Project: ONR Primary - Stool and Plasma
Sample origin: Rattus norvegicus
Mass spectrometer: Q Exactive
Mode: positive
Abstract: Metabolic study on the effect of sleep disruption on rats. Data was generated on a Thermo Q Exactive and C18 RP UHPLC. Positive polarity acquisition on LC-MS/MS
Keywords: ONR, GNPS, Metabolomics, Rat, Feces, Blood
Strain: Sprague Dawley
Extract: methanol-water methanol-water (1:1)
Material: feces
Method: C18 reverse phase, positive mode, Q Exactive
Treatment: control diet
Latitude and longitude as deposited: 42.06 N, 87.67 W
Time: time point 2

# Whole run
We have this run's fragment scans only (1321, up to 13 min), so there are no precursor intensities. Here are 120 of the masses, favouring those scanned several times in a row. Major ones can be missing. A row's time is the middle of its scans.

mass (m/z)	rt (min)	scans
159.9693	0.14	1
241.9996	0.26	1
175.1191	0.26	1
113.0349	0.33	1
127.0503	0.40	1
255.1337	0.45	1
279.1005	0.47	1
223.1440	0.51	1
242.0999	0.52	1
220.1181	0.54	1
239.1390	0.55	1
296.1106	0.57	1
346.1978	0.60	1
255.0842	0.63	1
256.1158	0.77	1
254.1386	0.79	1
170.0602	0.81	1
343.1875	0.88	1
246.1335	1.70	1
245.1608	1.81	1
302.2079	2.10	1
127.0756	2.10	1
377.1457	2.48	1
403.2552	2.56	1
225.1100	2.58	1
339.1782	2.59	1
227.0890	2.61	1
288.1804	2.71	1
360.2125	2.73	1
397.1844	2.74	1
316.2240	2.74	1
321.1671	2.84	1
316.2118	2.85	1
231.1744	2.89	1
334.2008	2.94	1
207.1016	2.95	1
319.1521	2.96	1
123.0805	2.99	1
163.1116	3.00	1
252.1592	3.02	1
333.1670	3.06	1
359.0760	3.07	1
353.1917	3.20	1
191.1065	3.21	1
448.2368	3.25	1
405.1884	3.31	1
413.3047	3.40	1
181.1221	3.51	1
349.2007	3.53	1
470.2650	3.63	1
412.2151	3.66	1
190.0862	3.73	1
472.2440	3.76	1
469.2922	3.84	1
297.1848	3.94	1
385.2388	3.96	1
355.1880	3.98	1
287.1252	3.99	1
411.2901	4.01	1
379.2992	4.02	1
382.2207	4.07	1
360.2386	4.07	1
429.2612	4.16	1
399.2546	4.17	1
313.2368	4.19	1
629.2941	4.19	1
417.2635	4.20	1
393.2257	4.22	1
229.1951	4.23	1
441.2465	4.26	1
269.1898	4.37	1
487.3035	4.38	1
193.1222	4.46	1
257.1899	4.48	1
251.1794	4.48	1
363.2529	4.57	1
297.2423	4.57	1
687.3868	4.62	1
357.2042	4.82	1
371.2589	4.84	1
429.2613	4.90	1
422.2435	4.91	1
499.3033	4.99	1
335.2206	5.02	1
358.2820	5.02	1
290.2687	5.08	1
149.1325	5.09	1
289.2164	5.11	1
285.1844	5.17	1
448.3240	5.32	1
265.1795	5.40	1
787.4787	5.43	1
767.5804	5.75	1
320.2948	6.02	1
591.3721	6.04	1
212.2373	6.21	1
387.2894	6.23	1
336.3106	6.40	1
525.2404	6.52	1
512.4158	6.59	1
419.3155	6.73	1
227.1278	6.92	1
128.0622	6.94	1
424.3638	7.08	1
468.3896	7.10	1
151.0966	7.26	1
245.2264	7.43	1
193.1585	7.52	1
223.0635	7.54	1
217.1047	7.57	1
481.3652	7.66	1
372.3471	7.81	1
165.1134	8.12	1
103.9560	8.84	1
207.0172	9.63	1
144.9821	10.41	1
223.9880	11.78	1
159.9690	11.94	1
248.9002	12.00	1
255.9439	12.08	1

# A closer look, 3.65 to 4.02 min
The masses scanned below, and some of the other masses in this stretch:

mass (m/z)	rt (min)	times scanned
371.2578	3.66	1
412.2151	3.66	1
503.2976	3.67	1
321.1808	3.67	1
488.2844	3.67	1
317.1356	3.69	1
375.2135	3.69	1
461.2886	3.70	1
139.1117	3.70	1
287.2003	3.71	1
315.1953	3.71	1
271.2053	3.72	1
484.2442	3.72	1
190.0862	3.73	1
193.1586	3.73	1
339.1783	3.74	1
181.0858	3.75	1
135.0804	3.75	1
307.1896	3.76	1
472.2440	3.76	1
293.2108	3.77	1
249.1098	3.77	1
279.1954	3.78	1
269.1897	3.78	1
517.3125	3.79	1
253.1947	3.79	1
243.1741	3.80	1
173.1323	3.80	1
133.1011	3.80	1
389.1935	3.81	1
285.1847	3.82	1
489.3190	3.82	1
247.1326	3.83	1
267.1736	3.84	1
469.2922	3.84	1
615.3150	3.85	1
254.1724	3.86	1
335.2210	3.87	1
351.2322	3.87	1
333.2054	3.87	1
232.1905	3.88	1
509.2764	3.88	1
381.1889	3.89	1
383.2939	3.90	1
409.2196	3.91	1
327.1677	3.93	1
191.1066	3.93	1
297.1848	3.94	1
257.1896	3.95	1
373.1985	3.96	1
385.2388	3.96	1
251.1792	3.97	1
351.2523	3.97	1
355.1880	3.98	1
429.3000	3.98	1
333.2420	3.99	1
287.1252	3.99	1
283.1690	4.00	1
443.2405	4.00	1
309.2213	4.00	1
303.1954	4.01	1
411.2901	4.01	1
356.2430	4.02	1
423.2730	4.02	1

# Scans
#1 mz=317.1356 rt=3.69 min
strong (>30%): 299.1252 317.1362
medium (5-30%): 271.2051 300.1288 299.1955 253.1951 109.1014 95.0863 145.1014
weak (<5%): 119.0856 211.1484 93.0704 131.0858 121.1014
Likely formula C16H22O5 ([M+Na]+, ion C16H22NaO5+).
Assigned peaks: 317.1362: C16H22NaO5+ (precursor) | 299.1252: C16H20NaO4+ (H2O lost) | 145.1014: C11H13+ (C5H9NaO5 lost) | 119.0856: C9H11+ (C7H11NaO5 lost) | 109.1014: C8H13+ | 95.0863: C7H11+

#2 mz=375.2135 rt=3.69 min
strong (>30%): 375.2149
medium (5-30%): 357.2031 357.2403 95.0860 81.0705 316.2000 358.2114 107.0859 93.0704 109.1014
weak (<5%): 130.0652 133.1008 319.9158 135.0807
Likely formula C20H32O5 ([M+Na]+, ion C20H32NaO5+). A better scan would help confirm this.
Chance of each structure for C20H32O5 [M+Na]+: 0.43 Prostaglandin E2, CCCCCC(O)C=CC1C(O)CC(=O)C1CC=CCCCC(=O)O | 0.18 PGI2, CCCCCC(O)C=CC1C(O)CC2OC(=CCCCC(=O)O)CC21 | 0.06 PGD2 (LMFA03010004), CCCCCC(O)C=CC1C(=O)CC(O)C1CC=CCCCC(=O)O | 0.33 something else
Assigned peaks: 375.2149: C20H32NaO5+ (precursor) | 358.2114: C20H31NaO4+• | 135.0807: C9H11O+ | 133.1008: C10H13+ | 109.1014: C8H13+ | 107.0859: C8H11+ | 95.0860: C7H11+ | 93.0704: C7H9+ | 81.0705: C6H9+

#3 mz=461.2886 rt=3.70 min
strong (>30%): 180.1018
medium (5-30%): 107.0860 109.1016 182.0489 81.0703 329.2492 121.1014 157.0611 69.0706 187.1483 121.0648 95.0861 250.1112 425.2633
Ion formula C27H41O6+; adduct and structure open. A better scan would help confirm this. Some main peaks are unassigned, so the spectrum may be mixed.

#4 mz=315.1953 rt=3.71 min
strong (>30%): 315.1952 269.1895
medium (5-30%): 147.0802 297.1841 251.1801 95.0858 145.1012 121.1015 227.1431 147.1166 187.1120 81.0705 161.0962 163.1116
Ion formula C20H27O3+; adduct and structure open.
Assigned peaks: 315.1952: C20H27O3+ (precursor) | 251.1801: C19H23+ (CH2O2 + H2O lost) | 227.1431: C16H19O+ (C4H8O2 lost) | 187.1120: C13H15O+ (C7H12O2 lost) | 163.1116: C11H15O+ (C9H12O2 lost) | 161.0962: C11H13O+ (C9H14O2 lost) | 147.1166: C11H15+ (C9H12O3 lost) | 147.0802: C10H11O+ (C10H16O2 lost) | 145.1012: C11H13+ (C9H14O3 lost) | 121.1015: C9H13+ (C11H14O3 lost) | 95.0858: C7H11+ | 81.0705: C6H9+

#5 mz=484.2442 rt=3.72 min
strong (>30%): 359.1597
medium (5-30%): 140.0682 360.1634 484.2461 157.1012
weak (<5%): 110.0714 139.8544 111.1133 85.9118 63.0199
Tentative composition C26H34N3O6+. A better scan would help confirm this.

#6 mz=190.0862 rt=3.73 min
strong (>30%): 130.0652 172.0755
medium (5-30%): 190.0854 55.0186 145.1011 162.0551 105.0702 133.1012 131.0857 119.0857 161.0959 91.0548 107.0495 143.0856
Likely Indole-3-propionic acid, O=C(O)CCc1c[nH]c2ccccc12 (C11H11NO2, [M+H]+).
Chance of each structure for C11H11NO2 [M+H]+: 0.80 Indole-3-propionic acid, O=C(O)CCc1c[nH]c2ccccc12 | 0.20 something else
Assigned peaks: 190.0854: C11H12NO2+ (precursor) | 172.0755: C11H10NO+ (H2O lost) | 162.0551: C9H8NO2+ (C2H4 lost) | 131.0857: C10H11+ (CHNO2 lost) | 130.0652: C9H8N+ indolylmethyl (quinolinium) | 119.0857: C9H11+ (C2HNO2 lost) | 107.0495: C7H7O+ (C4H5NO lost) | 105.0702: C8H9+ (C3H3NO2 lost) | 91.0548: C7H7+ (C4H5NO2 lost) | 55.0186: C3H3O+ (C8H9NO lost)

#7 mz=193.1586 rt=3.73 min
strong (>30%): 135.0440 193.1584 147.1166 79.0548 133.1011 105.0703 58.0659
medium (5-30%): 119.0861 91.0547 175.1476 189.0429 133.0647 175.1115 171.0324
Ion formula C13H21O+; adduct and structure open.
Assigned peaks: 193.1584: C13H21O+ (precursor) | 175.1476: C13H19+ (H2O lost) | 147.1166: C11H15+ (C2H6O lost) | 133.1011: C10H13+ (C3H8O lost) | 119.0861: C9H11+ (C4H10O lost) | 105.0703: C8H9+ (C5H12O lost) | 91.0547: C7H7+ (C6H14O lost) | 79.0548: C6H7+ (C7H14O lost)

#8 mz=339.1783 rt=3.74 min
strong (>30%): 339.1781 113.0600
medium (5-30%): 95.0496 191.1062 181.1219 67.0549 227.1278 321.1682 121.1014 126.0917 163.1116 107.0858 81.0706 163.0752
Neutral losses: H2O to 321.1682. Small ions: 126.0917 C7H12NO+, 121.1014 C9H13+, 113.0600 C6H9O2+, 107.0858 C8H11+, 95.0496 C6H7O+, 81.0706 C6H9+.

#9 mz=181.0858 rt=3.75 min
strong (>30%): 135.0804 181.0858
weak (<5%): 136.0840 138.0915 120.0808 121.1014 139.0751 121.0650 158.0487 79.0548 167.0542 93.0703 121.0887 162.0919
Likely formula C10H12O3 ([M+H]+, ion C10H13O3+).
Assigned peaks: 181.0858: C10H13O3+ (precursor) | 135.0804: C9H11O+ (CH2O2 lost)

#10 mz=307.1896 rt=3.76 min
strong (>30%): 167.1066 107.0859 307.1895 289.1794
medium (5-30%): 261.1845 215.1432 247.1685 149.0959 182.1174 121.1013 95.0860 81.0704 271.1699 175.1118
Tentative composition C18H27O4+.
Assigned peaks: 307.1895: C18H27O4+ (precursor) | 271.1699: C18H23O2+ (2 H2O lost) | 215.1432: C15H19O+ (C3H8O3 lost) | 175.1118: C12H15O+ (C6H12O3 lost) | 167.1066: C10H15O2+ (C8H12O2 lost) | 149.0959: C10H13O+ (C8H14O3 lost) | 121.1013: C9H13+ (C9H14O4 lost) | 107.0859: C8H11+ | 95.0860: C7H11+ | 81.0704: C6H9+

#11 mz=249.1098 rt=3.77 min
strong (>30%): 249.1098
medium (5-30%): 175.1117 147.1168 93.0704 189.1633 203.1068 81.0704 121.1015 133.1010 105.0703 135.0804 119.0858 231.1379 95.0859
Tentative composition C12H18NaO4+.
Assigned peaks: 249.1098: C12H18NaO4+ (precursor) | 175.1117: C12H15O+ | 147.1168: C11H15+ (CH3NaO4 lost) | 135.0804: C9H11O+ (C3H7NaO3 lost) | 133.1010: C10H13+ (C2H5NaO4 lost) | 121.1015: C9H13+ (C3H5NaO4 lost) | 119.0858: C9H11+ (C3H7NaO4 lost) | 105.0703: C8H9+ (C4H9NaO4 lost) | 95.0859: C7H11+ (C5H7NaO4 lost) | 93.0704: C7H9+ (C5H9NaO4 lost) | 81.0704: C6H9+ (C6H9NaO4 lost)

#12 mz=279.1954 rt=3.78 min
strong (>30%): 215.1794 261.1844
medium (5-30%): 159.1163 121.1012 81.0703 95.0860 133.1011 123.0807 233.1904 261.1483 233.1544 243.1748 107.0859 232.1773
Likely formula C17H26O3 ([M+H]+, ion C17H27O3+).
Assigned peaks: 243.1748: C17H23O+ (2 H2O lost) | 233.1904: C16H25O+ (CH2O2 lost) | 233.1544: C15H21O2+ (C2H6O lost) | 215.1794: C16H23+ (CH2O2 + H2O lost) | 159.1163: C12H15+ (C5H12O3 lost) | 133.1011: C10H13+ (C7H14O3 lost) | 123.0807: C8H11O+ (C9H16O2 lost) | 121.1012: C9H13+ (C8H14O3 lost) | 107.0859: C8H11+ (C9H16O3 lost) | 95.0860: C7H11+ (C10H16O3 lost) | 81.0703: C6H9+ (C11H18O3 lost)

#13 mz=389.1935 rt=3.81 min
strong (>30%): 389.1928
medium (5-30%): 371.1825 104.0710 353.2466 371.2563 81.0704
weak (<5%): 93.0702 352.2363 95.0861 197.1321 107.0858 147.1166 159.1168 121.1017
Likely formula C20H30O6 ([M+Na]+, ion C20H30NaO6+).

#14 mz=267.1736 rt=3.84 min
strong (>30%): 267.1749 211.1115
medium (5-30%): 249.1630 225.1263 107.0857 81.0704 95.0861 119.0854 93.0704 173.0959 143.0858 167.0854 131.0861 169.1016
Neutral losses: H2O to 249.1630, C3H6 to 225.1263, C4H8 to 211.1115. Small ions: 169.1016 C13H13+, 143.0858 C11H11+, 131.0861 C10H11+, 119.0854 C9H11+, 107.0857 C8H11+, 95.0861 C7H11+, 93.0704 C7H9+, 81.0704 C6H9+.

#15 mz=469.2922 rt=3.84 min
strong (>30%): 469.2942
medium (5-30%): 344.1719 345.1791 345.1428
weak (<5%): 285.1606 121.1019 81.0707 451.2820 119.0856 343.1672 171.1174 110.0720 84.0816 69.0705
Neutral losses: H2O to 451.2820. Small ions: 171.1174 C13H15+, 121.1019 C9H13+, 119.0856 C9H11+, 110.0720 C5H8N3+, 69.0705 C5H9+.

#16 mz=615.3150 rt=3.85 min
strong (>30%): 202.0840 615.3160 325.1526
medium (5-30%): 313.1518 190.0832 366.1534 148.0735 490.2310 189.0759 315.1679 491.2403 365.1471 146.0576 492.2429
Tentatively Urobilinogen, CCC1=C(C)C(Cc2[nH]c(Cc3[nH]c(CC4NC(=O)C(C)=C4CC)c(C)c3CCC(=O)O)c(CCC(=O)O)c2C)NC1=O (C33H44N4O6, [M+Na]+).
Chance of each structure for C33H44N4O6 [M+Na]+: 0.67 Urobilinogen, CCC1=C(C)C(Cc2[nH]c(Cc3[nH]c(CC4NC(=O)C(C)=C4CC)c(C)c3CCC(=O)O)c(CCC(=O)O)c2C)NC1=O | 0.08 CCC1=C(C)C(Cc2[nH]c(Cc3[nH]c(CC4NC(=O)C(CC)=C4C)c(C)c3CCC(=O)O)c(CCC(=O)O)c2C)NC1=O | 0.25 something else
Assigned peaks: 615.3160: C33H44N4NaO6+ (precursor) | 490.2310: C26H33N3NaO5+ (C7H11NO lost) | 366.1534: C16H22N4O6+• | 325.1526: C17H22N2NaO3+ | 313.1518: C13H21N4O5+ | 202.0840: C10H13NNaO2+ | 190.0832: C6H12N3O4+ | 148.0735: C7H11NNaO+ | 146.0576: C7H9NNaO+

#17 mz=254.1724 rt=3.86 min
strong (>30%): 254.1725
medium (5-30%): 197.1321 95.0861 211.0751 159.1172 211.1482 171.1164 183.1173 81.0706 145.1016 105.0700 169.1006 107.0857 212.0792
Likely formula C12H25NO3 ([M+Na]+, ion C12H25NNaO3+). Another ion of the same compound would help confirm this.
Assigned peaks: 254.1725: C12H25NNaO3+ (precursor) | 159.1172: C12H15+ | 145.1016: C11H13+ | 107.0857: C8H11+ | 105.0700: C8H9+ | 95.0861: C7H11+ | 81.0706: C6H9+

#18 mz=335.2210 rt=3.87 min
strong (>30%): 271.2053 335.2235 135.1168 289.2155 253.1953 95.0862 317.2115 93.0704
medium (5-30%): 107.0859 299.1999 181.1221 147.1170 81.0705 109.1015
Likely formula C20H30O4 ([M+H]+, ion C20H31O4+).
Chance of each structure for C20H30O4 [M+H]+: 0.17 Agathic acid, C=C1CCC2C(C)(C(=O)O)CCCC2(C)C1CCC(C)=CC(=O)O | 0.11 C=CC1(C)CC(O)C2(CCC3C(C)(C(=O)O)CCCC3(C)C2=O)C1 | 0.07 CC1(C(=O)O)CCCC2(C)C3CCC4CC3(CCC12)CC4C(=O)O | 0.65 something else
Assigned peaks: 335.2235: C20H31O4+ (precursor) | 317.2115: C20H29O3+ (H2O lost) | 271.2053: C19H27O+ (CH2O2 + H2O lost) | 253.1953: C19H25+ | 181.1221: C11H17O2+ (C9H14O2 lost) | 147.1170: C11H15+ (C9H16O4 lost) | 135.1168: C10H15+ | 109.1015: C8H13+ | 107.0859: C8H11+ | 95.0862: C7H11+ | 93.0704: C7H9+ | 81.0705: C6H9+

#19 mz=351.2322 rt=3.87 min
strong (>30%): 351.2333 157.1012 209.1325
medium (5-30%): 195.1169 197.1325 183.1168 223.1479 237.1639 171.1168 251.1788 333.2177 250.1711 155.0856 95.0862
Ion formula C24H31O2+; adduct and structure open.
Assigned peaks: 351.2333: C24H31O2+ (precursor) | 237.1639: C18H21+ (C6H10O2 lost) | 223.1479: C17H19+ (C7H12O2 lost) | 209.1325: C16H17+ (C8H14O2 lost) | 197.1325: C15H17+ (C9H14O2 lost) | 195.1169: C15H15+ (C9H16O2 lost) | 183.1168: C14H15+ (C10H16O2 lost) | 171.1168: C13H15+ (C11H16O2 lost) | 157.1012: C12H13+ (C12H18O2 lost) | 155.0856: C12H11+ (C12H20O2 lost) | 95.0862: C7H11+

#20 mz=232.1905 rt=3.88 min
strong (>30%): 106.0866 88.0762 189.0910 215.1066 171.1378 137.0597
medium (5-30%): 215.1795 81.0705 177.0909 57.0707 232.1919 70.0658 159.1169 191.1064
Comes out with scan 17, and the two masses fit one molecule, C12H25NO3, as [M+Na]+ there and [M+H]+ here. That would make the ion C12H26NO3+.
Chance of each structure for C12H25NO3 [M+H]+: 0.40 N,N-bis(2-hydroxyethyl)octanamide, CCCCCCCC(=O)N(CCO)CCO | 0.60 something else
Assigned peaks: 232.1919: C12H26NO3+ (precursor) | 171.1378: C10H19O2+ (C2H7NO lost) | 106.0866: C4H12NO2+ (C8H14O lost) | 88.0762: C4H10NO+ (C8H16O2 lost) | 81.0705: C6H9+ | 70.0658: C4H8N+ (C8H18O3 lost) | 57.0707: C4H9+ (C8H17NO3 lost)

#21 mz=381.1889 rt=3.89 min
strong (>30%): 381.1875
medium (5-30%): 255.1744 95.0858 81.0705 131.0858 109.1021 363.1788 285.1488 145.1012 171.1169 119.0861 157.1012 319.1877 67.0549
Neutral losses: H2O to 363.1788. Small ions: 171.1169 C13H15+, 157.1012 C12H13+, 145.1012 C11H13+, 131.0858 C10H11+, 119.0861 C9H11+, 95.0858 C7H11+, 81.0705 C6H9+.

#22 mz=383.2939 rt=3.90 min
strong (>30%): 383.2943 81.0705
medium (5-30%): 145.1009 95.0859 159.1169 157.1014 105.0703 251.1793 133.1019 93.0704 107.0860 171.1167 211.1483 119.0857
Ion formula C26H39O2+; adduct and structure open.
Assigned peaks: 383.2943: C26H39O2+ (precursor) | 251.1793: C19H23+ (C7H16O2 lost) | 211.1483: C16H19+ (C10H20O2 lost) | 171.1167: C13H15+ | 159.1169: C12H15+ | 157.1014: C12H13+ | 145.1009: C11H13+ | 133.1019: C10H13+ | 119.0857: C9H11+ | 107.0860: C8H11+ | 105.0703: C8H9+ | 95.0859: C7H11+ | 93.0704: C7H9+ | 81.0705: C6H9+

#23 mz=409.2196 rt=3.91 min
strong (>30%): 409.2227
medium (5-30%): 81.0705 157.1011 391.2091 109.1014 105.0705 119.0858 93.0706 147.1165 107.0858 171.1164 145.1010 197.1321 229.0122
Tentative composition C20H34NaO7+. Class: Prenol lipids.
Chance of each structure for C20H34O7 [M+Na]+: 0.14 Rhodojaponin VI, CC1(O)CC23CC(O)C4(O)C(C(O)C(O)C4(C)C)C(C)(O)C2CCC1C3O | 0.86 something else
Assigned peaks: 409.2227: C20H34NaO7+ (precursor) | 391.2091: C20H32NaO6+ (H2O lost) | 197.1321: C15H17+ | 171.1164: C13H15+ | 157.1011: C12H13+ | 147.1165: C11H15+ | 145.1010: C11H13+ | 119.0858: C9H11+ | 109.1014: C8H13+ | 107.0858: C8H11+ | 105.0705: C8H9+ | 93.0706: C7H9+ | 81.0705: C6H9+

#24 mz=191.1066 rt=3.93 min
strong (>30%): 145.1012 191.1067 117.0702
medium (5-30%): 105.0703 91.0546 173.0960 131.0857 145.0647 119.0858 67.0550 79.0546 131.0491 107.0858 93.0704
Level 3: C12H14O2 | [M+H]+ | CCC=Cc1oc(O)c2c1CCC=C2 or isomer.
Assigned peaks: 191.1067: C12H15O2+ (precursor) | 173.0960: C12H13O+ (H2O lost) | 145.1012: C11H13+ (CH2O2 lost) | 145.0647: C10H9O+ (C2H6O lost) | 131.0857: C10H11+ (C2H4O2 lost) | 131.0491: C9H7O+ (C3H8O lost) | 119.0858: C9H11+ (C3H4O2 lost) | 117.0702: C9H9+ (C3H6O2 lost) | 107.0858: C8H11+ (C4H4O2 lost) | 105.0703: C8H9+ (C4H6O2 lost) | 93.0704: C7H9+ (C5H6O2 lost) | 91.0546: C7H7+ (C5H8O2 lost) | 79.0546: C6H7+ (C6H8O2 lost) | 67.0550: C5H7+ (C7H8O2 lost)

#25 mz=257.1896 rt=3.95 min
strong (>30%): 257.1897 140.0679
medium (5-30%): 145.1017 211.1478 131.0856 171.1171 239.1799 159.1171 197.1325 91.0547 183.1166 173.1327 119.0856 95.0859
Tentative composition C18H25O+.
Chance of each structure for C18H24O [M+H]+: 0.21 CC12CCC3C(C=C4C=CCCC43C)C1CCC2=O | 0.06 CC12CCC3C(=CCC4=C3CCCC4)C1CCC2=O | 0.05 CC12CC=C3C4CC=CCC4CCC3C1CCC2=O | 0.68 something else
Assigned peaks: 257.1897: C18H25O+ (precursor) | 239.1799: C18H23+ (H2O lost) | 211.1478: C16H19+ (C2H6O lost) | 197.1325: C15H17+ (C3H8O lost) | 183.1166: C14H15+ (C4H10O lost) | 173.1327: C13H17+ (C5H8O lost) | 171.1171: C13H15+ (C5H10O lost) | 159.1171: C12H15+ (C6H10O lost) | 145.1017: C11H13+ (C7H12O lost) | 131.0856: C10H11+ (C8H14O lost) | 119.0856: C9H11+ (C9H14O lost) | 95.0859: C7H11+ (C11H14O lost) | 91.0547: C7H7+ (C11H18O lost)

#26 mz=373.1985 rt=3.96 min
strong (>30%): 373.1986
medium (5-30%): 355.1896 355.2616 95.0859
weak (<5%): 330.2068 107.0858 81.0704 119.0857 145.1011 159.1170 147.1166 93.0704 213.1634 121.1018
Neutral losses: H2O to 355.1896. Small ions: 159.1170 C12H15+, 145.1011 C11H13+, 121.1018 C9H13+, 119.0857 C9H11+, 107.0858 C8H11+, 95.0859 C7H11+, 93.0704 C7H9+, 81.0704 C6H9+.

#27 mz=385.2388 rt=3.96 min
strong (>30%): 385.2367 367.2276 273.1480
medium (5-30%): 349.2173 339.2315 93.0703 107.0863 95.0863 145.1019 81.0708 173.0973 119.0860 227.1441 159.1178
Ion formula C24H33O4+; adduct and structure open.
Assigned peaks: 385.2367: C24H33O4+ (precursor) | 367.2276: C24H31O3+ (H2O lost) | 349.2173: C24H29O2+ (2 H2O lost) | 227.1441: C16H19O+ (C8H14O3 lost) | 173.0973: C12H13O+ | 159.1178: C12H15+ | 145.1019: C11H13+ | 119.0860: C9H11+ | 107.0863: C8H11+ | 95.0863: C7H11+ | 93.0703: C7H9+ | 81.0708: C6H9+

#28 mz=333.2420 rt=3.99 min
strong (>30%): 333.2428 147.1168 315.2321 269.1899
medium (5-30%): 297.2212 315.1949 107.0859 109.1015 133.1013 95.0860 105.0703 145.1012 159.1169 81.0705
Ion formula C21H33O3+; adduct and structure open. Class: Steroids and steroid derivatives.
Assigned peaks: 333.2428: C21H33O3+ (precursor) | 315.2321: C21H31O2+ (H2O lost) | 297.2212: C21H29O+ (2 H2O lost) | 269.1899: C19H25O+ | 159.1169: C12H15+ (C9H18O3 lost) | 147.1168: C11H15+ (C10H18O3 lost) | 145.1012: C11H13+ (C10H20O3 lost) | 133.1013: C10H13+ | 109.1015: C8H13+ | 107.0859: C8H11+ | 105.0703: C8H9+ | 95.0860: C7H11+ | 81.0705: C6H9+

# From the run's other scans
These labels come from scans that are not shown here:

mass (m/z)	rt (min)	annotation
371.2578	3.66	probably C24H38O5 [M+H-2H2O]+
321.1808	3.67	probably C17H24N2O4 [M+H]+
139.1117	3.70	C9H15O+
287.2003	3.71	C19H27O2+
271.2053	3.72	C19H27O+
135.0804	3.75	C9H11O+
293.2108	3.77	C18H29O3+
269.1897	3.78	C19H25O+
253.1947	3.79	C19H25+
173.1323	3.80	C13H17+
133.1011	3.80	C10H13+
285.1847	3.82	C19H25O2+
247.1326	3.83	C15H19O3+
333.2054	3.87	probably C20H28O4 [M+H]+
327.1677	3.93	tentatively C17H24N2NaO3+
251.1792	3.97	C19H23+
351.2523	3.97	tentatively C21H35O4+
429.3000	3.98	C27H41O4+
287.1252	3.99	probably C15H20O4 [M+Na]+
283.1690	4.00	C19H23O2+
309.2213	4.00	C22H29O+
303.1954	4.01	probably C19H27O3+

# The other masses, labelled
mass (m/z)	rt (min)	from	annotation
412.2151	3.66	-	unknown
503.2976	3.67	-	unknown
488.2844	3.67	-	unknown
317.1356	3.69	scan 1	probably C16H22O5 [M+Na]+
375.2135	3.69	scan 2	probably C20H32O5 [M+Na]+
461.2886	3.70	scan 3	probably C27H41O6+ (the spectrum may be mixed)
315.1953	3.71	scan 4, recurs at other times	C20H27O3+ (perhaps background, or a peak's tail)
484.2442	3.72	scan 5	tentatively C26H34N3O6+
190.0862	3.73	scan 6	likely Indole-3-propionic acid, C11H11NO2 [M+H]+
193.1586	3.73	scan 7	C13H21O+
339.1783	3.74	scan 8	unknown
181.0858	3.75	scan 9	probably C10H12O3 [M+H]+
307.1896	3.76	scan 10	tentatively C18H27O4+
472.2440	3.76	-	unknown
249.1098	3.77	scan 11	tentatively C12H18NaO4+
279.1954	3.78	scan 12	probably C17H26O3 [M+H]+
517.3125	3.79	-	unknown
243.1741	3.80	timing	probably [M+H-2H2O]+ of the molecule that gives 279.1954 (C17H26O3)
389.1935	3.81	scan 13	probably C20H30O6 [M+Na]+
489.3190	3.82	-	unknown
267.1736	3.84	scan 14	unknown
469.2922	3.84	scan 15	unknown
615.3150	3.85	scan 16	tentatively Urobilinogen, C33H44N4O6 [M+Na]+
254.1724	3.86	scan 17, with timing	probably [M+Na]+ of the molecule that gives 232.1905 (C12H25NO3)
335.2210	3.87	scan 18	probably C20H30O4 [M+H]+
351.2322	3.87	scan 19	C24H31O2+
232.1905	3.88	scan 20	probably C12H25NO3 [M+H]+
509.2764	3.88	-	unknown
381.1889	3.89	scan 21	unknown
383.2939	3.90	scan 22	C26H39O2+
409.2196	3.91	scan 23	tentatively C20H34NaO7+
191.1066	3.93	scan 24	tentatively CCC=Cc1oc(O)c2c1CCC=C2 or an isomer, C12H14O2 [M+H]+
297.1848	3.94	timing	probably [M+H-2H2O]+ of the molecule that gives 333.2054 (C20H28O4)
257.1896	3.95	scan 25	tentatively C18H25O+
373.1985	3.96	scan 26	unknown
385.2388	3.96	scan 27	C24H33O4+
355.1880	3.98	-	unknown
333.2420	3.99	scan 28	C21H33O3+
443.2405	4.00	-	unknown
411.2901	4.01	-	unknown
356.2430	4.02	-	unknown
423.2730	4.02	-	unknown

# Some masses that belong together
- At 3.78 min, 2 masses probably come from one molecule, C17H26O3: 279.1954 [M+H]+ and 243.1741 [M+H-2H2O]+.
- At 3.87 min, 2 masses probably come from one molecule, C20H28O4: 333.2054 [M+H]+ and 297.1848 [M+H-2H2O]+.
- At 3.88 min, 2 masses probably come from one molecule, C12H25NO3: 232.1905 [M+H]+ and 254.1724 [M+Na]+.